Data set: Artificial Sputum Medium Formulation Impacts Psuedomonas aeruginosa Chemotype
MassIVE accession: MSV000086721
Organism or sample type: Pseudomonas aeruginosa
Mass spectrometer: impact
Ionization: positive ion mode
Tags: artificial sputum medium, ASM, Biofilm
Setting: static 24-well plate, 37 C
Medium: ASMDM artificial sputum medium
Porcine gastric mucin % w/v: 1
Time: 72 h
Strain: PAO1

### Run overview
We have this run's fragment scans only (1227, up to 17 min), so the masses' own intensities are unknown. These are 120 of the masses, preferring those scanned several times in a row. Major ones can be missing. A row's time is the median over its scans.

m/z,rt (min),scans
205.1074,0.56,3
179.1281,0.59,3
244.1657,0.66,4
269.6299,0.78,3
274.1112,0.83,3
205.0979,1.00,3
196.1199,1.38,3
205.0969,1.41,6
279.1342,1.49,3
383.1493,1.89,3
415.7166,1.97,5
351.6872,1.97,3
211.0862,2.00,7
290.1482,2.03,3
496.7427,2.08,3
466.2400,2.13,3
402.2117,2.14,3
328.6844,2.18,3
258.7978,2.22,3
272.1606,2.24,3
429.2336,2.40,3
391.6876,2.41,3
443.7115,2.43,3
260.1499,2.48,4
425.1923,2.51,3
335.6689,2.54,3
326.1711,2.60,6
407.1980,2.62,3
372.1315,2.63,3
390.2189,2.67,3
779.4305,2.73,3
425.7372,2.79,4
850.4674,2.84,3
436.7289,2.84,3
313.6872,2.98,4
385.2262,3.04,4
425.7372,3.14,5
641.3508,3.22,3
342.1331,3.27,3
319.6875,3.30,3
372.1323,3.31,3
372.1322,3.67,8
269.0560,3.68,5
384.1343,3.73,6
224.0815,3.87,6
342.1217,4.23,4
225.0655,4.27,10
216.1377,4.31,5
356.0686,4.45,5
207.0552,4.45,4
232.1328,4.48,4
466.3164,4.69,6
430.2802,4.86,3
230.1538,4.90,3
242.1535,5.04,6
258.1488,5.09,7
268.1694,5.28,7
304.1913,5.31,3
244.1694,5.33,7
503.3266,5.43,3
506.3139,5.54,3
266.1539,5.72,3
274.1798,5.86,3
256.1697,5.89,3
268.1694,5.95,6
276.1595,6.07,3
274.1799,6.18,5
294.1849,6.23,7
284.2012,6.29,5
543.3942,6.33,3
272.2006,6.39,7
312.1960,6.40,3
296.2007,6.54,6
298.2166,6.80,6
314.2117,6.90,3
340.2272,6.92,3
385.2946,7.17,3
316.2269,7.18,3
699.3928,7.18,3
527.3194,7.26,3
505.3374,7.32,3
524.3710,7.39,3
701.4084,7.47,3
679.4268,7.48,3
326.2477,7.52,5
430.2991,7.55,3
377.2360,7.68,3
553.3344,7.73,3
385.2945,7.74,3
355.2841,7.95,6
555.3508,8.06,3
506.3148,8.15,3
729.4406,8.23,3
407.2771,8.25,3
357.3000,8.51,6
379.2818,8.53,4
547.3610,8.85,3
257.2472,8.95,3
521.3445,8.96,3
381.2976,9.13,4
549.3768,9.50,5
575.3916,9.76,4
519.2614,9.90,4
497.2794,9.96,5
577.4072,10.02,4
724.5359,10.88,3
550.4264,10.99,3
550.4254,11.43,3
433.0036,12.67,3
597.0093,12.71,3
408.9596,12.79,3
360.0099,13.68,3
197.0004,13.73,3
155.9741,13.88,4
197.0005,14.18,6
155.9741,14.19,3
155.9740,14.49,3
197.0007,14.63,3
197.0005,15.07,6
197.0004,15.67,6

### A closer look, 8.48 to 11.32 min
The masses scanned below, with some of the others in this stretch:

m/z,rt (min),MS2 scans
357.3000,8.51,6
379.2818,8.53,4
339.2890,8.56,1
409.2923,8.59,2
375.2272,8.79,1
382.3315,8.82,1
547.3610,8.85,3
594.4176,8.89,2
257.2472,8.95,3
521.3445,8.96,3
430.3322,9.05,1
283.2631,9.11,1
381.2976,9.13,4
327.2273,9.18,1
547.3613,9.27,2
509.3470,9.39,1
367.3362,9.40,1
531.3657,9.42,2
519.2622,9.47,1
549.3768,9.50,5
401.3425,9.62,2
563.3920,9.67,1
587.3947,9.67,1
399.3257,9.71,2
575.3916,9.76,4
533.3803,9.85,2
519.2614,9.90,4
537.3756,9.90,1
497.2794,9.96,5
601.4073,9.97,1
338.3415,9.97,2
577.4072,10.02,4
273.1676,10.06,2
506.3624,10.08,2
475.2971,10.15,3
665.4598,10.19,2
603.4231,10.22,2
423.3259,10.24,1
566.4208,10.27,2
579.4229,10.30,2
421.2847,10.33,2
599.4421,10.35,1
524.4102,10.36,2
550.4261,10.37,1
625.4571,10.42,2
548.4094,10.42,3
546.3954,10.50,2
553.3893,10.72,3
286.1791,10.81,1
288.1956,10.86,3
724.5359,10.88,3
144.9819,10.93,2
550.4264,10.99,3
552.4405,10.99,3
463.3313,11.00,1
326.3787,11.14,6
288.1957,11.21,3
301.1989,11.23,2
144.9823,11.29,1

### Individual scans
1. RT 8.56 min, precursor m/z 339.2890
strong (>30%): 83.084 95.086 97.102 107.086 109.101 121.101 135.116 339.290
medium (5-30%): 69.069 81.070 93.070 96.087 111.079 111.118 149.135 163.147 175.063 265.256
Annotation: Ion formula C21H39O3+; adduct and structure open.
Peaks:
  69.069 = C5H9+
  81.070 = C6H9+
  93.070 = C7H9+
  95.086 = C7H11+
  97.102 = C7H13+
  107.086 = C8H11+
  109.101 = C8H13+
  121.101 = C9H13+
  135.116 = C10H15+
  163.147 = C12H19+
  339.290 = precursor

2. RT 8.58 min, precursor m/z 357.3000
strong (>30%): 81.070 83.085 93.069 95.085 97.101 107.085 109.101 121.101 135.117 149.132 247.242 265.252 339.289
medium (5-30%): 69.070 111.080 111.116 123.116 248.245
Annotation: Lipid MG 18:1 (C21H40O4, [M+H]+), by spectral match. Double-bond position and branching are not determined.
Peaks:
  81.070 = C6H9+
  83.085 = C6H11+
  93.069 = C7H9+
  95.085 = C7H11+
  97.101 = C7H13+
  107.085 = C8H11+
  109.101 = C8H13+
  111.080 = C7H11O+
  111.116 = C8H15+
  121.101 = C9H13+
  123.116 = C9H15+
  135.117 = C10H15+
  149.132 = C11H17+
  247.242 = C18H31+
  265.252 = C18H33O+
  339.289 = C21H39O3+

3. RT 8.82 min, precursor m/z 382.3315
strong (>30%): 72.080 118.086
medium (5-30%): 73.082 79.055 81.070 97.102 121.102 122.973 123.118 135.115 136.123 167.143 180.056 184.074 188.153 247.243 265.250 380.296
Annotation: Ion C23H44NO3+, likely [M+H]+ of C23H43NO3; structure open. Likely class: Carboxylic acids and derivatives.
Peaks:
  72.080 = C4H10N+
  79.055 = C6H7+
  81.070 = C6H9+
  118.086 = C5H12NO2+
  167.143 = C11H19O+

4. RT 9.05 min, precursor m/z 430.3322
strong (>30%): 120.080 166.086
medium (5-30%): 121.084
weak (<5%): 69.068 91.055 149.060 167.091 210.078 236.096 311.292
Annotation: Ion C27H44NO3+, likely [M+H]+ of C27H43NO3; structure open.
Peaks:
  120.080 = C8H10N+
  166.086 = C9H12NO2+

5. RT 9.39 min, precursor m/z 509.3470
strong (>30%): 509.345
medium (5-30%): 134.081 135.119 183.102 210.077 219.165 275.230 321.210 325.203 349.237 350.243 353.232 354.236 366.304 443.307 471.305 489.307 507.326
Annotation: Ion formula probably C29H49O7+.

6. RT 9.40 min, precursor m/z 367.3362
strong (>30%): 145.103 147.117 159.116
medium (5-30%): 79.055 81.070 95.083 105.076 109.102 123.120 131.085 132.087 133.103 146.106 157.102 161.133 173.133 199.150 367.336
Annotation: Ion formula C27H43+; adduct and structure open. Likely class: Steroids and steroid derivatives.
Chance of each structure:
  20S-Hydroxycholesterol, CC(C)CCCC(C)(O)C1CCC2C3CC=C4CC(O)CCC4(C)C3CCC21C as [M+H-2H2O]+, p=0.07
  CC(C)CCCC(C)C1CCC2C3C=CC4=CC=CCC4(C)C3CCC12C as [M+H]+, p=0.05
  7alpha-Hydroxycholesterol, CC(C)CCCC(C)C1CCC2C3C(O)C=C4CC(O)CCC4(C)C3CCC12C as [M+H-2H2O]+, p=0.04
  not listed, p=0.84
Peaks:
  81.070 = C6H9+
  109.102 = C8H13+
  131.085 = C10H11+
  147.117 = C11H15+
  159.116 = C12H15+
  161.133 = C12H17+
  173.133 = C13H17+
  367.336 = precursor

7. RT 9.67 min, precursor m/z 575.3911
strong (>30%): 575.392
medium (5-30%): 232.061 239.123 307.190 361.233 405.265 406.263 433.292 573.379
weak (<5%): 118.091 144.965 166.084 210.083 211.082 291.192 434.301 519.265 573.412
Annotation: No annotation.

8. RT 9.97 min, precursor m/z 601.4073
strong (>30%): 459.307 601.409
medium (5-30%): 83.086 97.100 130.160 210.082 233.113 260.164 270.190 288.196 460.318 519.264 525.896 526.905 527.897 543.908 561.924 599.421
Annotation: Small ions: 130.160 C8H20N+, 83.086 C6H11+.

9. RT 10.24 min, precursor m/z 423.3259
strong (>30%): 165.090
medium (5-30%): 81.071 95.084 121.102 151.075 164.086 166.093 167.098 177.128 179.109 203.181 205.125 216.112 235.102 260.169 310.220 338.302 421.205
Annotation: Ion formula probably C29H43O2+. Likely class: Prenol lipids.
Chance of each structure:
  CC(C)=CCCC(C)=CC=CC(C)=CCCC1(C)CCc2c(C)c(O)c(C)c(C)c2O1 as [M+H]+, p=0.16
  Vatiquinone, CC(C)=CCCC(C)=CCCC(C)=CCCC(C)(O)CCC1=C(C)C(=O)C(C)=C(C)C1=O as [M+H-H2O]+, p=0.07
  not listed, p=0.77
Peaks:
  95.084 = C7H11+
  121.102 = C9H13+
  151.075 = C9H11O2+
  165.090 = C10H13O2+
  177.128 = C12H17O+

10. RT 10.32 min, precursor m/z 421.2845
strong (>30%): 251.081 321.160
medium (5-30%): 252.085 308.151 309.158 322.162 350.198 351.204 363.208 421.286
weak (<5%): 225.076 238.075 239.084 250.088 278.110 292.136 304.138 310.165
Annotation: Ion C27H37N2O2+, likely [M+H]+ of C27H36N2O2; structure open. Likely class: Anthracenes.
Chance of each structure for C27H36N2O2 [M+H]+:
  1-(2-ethylhexylamino)-4-(pentylamino)anthracene-9,10-dione, CCCCCNc1ccc(NCC(CC)CCCC)c2c1C(=O)c1ccccc1C2=O, p=0.10
  CCCCCCCCNc1ccc(NCCCCC)c2c1C(=O)c1ccccc1C2=O (in silico), p=0.09
  CCCCC(CC)CNc1ccc(NCCC(C)C)c2c1C(=O)c1ccccc1C2=O, p=0.09
  not listed, p=0.72
Peaks:
  251.081 = C15H11N2O2+
  308.151 = C19H20N2O2+•
  309.158 = C19H21N2O2+
  321.160 = C20H21N2O2+
  350.198 = C22H26N2O2+•
  363.208 = C23H27N2O2+
  421.286 = precursor

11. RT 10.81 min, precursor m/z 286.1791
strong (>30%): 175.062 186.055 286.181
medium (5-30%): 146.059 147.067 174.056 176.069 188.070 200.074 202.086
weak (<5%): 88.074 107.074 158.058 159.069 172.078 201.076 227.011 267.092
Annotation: Ion formula C18H24NO2+; adduct and structure open. This scan alone may not settle the call.
Chance of each structure for C18H23NO2 [M+H]+:
  1-hydroxy-2-[(E)-non-2-enyl]quinolin-4-one, CCCCCCC=CCc1cc(=O)c2ccccc2n1O, p=0.11
  1-hydroxy-2-(non-1-en-1-yl)quinolin-4-one, CCCCCCCC=Cc1cc(=O)c2ccccc2n1O, p=0.08
  not listed, p=0.81
Peaks:
  146.059 = C9H8NO+
  147.067 = C9H9NO+•
  175.062 = C10H9NO2+•
  186.055 = C11H8NO2+
  188.070 = C11H10NO2+
  202.086 = C12H12NO2+
  286.181 = precursor

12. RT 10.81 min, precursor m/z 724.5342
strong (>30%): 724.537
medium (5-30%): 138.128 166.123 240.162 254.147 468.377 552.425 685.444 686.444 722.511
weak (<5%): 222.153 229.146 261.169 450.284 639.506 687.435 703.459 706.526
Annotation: Neutral losses: H2O to 706.526. Small ions: 138.128 C9H16N+.

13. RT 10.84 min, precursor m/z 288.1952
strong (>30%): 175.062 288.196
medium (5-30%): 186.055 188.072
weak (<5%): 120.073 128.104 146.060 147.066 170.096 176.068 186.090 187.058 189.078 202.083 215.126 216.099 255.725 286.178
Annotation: Ion formula C18H26NO2+; adduct and structure open. Likely class: Quinolines and derivatives. This scan alone may not settle the call.
Peaks:
  146.060 = C9H8NO+
  170.096 = C12H12N+
  175.062 = C10H9NO2+•
  186.090 = C12H12NO+
  288.196 = precursor

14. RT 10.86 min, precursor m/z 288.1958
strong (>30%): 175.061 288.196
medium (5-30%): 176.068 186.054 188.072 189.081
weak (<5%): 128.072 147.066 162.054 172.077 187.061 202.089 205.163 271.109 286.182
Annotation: Ion formula C18H26NO2+; adduct and structure open. This scan alone may not settle the call.

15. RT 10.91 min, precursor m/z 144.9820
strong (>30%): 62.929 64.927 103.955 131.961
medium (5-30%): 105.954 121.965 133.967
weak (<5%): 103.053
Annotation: Reads as inorganic or metal-containing ion.

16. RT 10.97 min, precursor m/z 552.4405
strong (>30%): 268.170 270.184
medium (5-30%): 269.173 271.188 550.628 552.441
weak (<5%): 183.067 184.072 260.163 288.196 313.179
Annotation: Ion formula probably C36H58NO3+.
Peaks:
  268.170 = C18H22NO+
  270.184 = C18H24NO+
  552.441 = precursor

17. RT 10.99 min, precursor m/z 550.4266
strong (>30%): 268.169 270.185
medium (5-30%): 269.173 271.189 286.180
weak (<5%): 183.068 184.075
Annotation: Ion formula probably C36H56NO3+.
Peaks:
  184.075 = C12H10NO+
  268.169 = C18H22NO+
  270.185 = C18H24NO+
  286.180 = C18H24NO2+

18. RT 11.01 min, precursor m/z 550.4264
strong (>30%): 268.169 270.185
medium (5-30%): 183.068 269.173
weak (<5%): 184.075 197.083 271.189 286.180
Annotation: Ion formula probably C36H56NO3+.
Peaks:
  184.075 = C12H10NO+
  268.169 = C18H22NO+
  270.185 = C18H24NO+
  286.180 = C18H24NO2+

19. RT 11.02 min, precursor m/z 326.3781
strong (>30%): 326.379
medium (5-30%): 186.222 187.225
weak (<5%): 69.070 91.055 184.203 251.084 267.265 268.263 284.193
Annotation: Likely Didecyl-dimethylammonium, CCCCCCCCCC[N+](C)(C)CCCCCCCCCC or a close isomer (C22H48N, [M]+). Likely class: Organonitrogen compounds. This scan alone may not settle the call.
Peaks:
  69.070 = C5H9+
  186.222 = C12H28N+
  326.379 = precursor

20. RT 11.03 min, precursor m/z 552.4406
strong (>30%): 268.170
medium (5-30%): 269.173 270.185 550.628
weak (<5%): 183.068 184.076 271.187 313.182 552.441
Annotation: Ion formula probably C36H58NO3+.
Peaks:
  268.170 = C18H22NO+
  270.185 = C18H24NO+
  552.441 = precursor

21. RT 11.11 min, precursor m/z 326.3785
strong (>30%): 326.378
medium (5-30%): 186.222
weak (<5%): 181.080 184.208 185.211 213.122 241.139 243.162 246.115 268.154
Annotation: Tentatively Didecyl-dimethylammonium, CCCCCCCCCC[N+](C)(C)CCCCCCCCCC or a related isomer (C22H48N, [M]+).
Peaks:
  186.222 = C12H28N+
  326.378 = precursor

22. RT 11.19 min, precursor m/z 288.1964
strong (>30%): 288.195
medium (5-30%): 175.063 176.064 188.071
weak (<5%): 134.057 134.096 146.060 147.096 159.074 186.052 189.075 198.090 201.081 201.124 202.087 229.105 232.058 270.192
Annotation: Ion formula C18H26NO2+; adduct and structure open. This scan alone may not settle the call.

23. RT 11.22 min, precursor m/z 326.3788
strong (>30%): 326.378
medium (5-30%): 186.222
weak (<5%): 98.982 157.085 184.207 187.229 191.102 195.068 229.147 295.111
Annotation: Tentatively Didecyl-dimethylammonium, CCCCCCCCCC[N+](C)(C)CCCCCCCCCC or a related isomer (C22H48N, [M]+). Likely class: Organonitrogen compounds. This scan alone may not settle the call.
Peaks:
  186.222 = C12H28N+
  326.378 = precursor

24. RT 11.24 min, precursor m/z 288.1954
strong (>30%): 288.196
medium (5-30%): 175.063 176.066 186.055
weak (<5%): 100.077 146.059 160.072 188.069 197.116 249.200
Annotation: Ion formula C18H26NO2+; adduct and structure open. This scan alone may not settle the call.
Peaks:
  146.059 = C9H8NO+
  175.063 = C10H9NO2+•
  288.196 = precursor

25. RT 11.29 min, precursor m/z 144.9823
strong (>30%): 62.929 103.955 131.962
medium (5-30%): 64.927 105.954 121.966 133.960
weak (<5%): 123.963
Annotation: Reads as inorganic or metal-containing ion.

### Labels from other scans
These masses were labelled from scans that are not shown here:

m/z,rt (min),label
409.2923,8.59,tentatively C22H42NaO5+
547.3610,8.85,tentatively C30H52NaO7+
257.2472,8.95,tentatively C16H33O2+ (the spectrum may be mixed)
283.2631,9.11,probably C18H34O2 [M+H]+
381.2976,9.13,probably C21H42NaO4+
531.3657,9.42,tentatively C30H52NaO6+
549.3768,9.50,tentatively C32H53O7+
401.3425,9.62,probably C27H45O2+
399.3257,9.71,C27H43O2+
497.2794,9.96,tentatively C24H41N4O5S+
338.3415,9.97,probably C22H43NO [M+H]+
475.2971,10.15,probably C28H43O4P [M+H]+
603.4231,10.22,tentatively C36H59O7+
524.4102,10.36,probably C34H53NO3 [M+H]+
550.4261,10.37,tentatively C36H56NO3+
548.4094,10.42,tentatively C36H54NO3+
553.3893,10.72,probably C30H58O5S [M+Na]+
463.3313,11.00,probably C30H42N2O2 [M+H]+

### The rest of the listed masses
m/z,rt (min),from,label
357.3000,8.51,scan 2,"putatively MG 18:1, C21H40O4 [M+H]+"
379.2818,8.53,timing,probably [M+Na]+ of the molecule that gives 357.3000 (putatively MG 18:1)
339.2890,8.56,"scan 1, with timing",probably [M+H-H2O]+ of the molecule that gives 357.3000 (putatively MG 18:1)
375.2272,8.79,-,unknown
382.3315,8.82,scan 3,probably C23H43NO3 [M+H]+
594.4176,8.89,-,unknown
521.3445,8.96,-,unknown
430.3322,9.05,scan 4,probably C27H43NO3 [M+H]+
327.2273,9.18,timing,probably [M+2Na-H]+ of the molecule that gives 283.2631 (C18H34O2)
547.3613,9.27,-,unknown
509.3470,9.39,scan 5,tentatively C29H49O7+
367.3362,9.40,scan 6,C27H43+
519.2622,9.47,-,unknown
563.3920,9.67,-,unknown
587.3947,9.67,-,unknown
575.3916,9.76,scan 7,unknown
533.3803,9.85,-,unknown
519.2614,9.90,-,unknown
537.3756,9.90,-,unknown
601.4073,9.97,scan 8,unknown
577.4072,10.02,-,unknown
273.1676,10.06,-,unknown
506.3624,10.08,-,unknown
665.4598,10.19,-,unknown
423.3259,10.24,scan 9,tentatively C29H43O2+
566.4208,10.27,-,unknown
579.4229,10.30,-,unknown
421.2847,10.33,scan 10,probably C27H36N2O2 [M+H]+
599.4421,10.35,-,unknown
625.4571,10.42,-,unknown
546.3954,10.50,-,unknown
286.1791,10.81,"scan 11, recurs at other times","probably C18H24NO2+ (perhaps background, or a peak's tail)"
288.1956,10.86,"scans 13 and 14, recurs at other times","probably C18H26NO2+ (perhaps background, or a peak's tail)"
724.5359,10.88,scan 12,unknown
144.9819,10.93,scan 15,probably an inorganic or metal-containing ion
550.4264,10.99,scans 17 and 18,tentatively C36H56NO3+
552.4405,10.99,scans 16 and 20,tentatively C36H58NO3+
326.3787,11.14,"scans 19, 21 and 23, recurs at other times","likely Didecyl-dimethylammonium or an isomer, C22H48N [M]+, usually a lab contaminant (perhaps background, or a peak's tail)"
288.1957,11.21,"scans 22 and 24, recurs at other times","probably C18H26NO2+ (perhaps background, or a peak's tail)"
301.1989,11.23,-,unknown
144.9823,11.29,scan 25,probably an inorganic or metal-containing ion

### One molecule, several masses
- At 8.51 min, 3 masses probably come from one molecule, putatively MG 18:1 (C21H40O4): 357.3000 [M+H]+, 379.2818 [M+Na]+ and 339.2890 [M+H-H2O]+.
- At 9.11 min, 2 masses probably come from one molecule, C18H34O2: 283.2631 [M+H]+ and 327.2273 [M+2Na-H]+.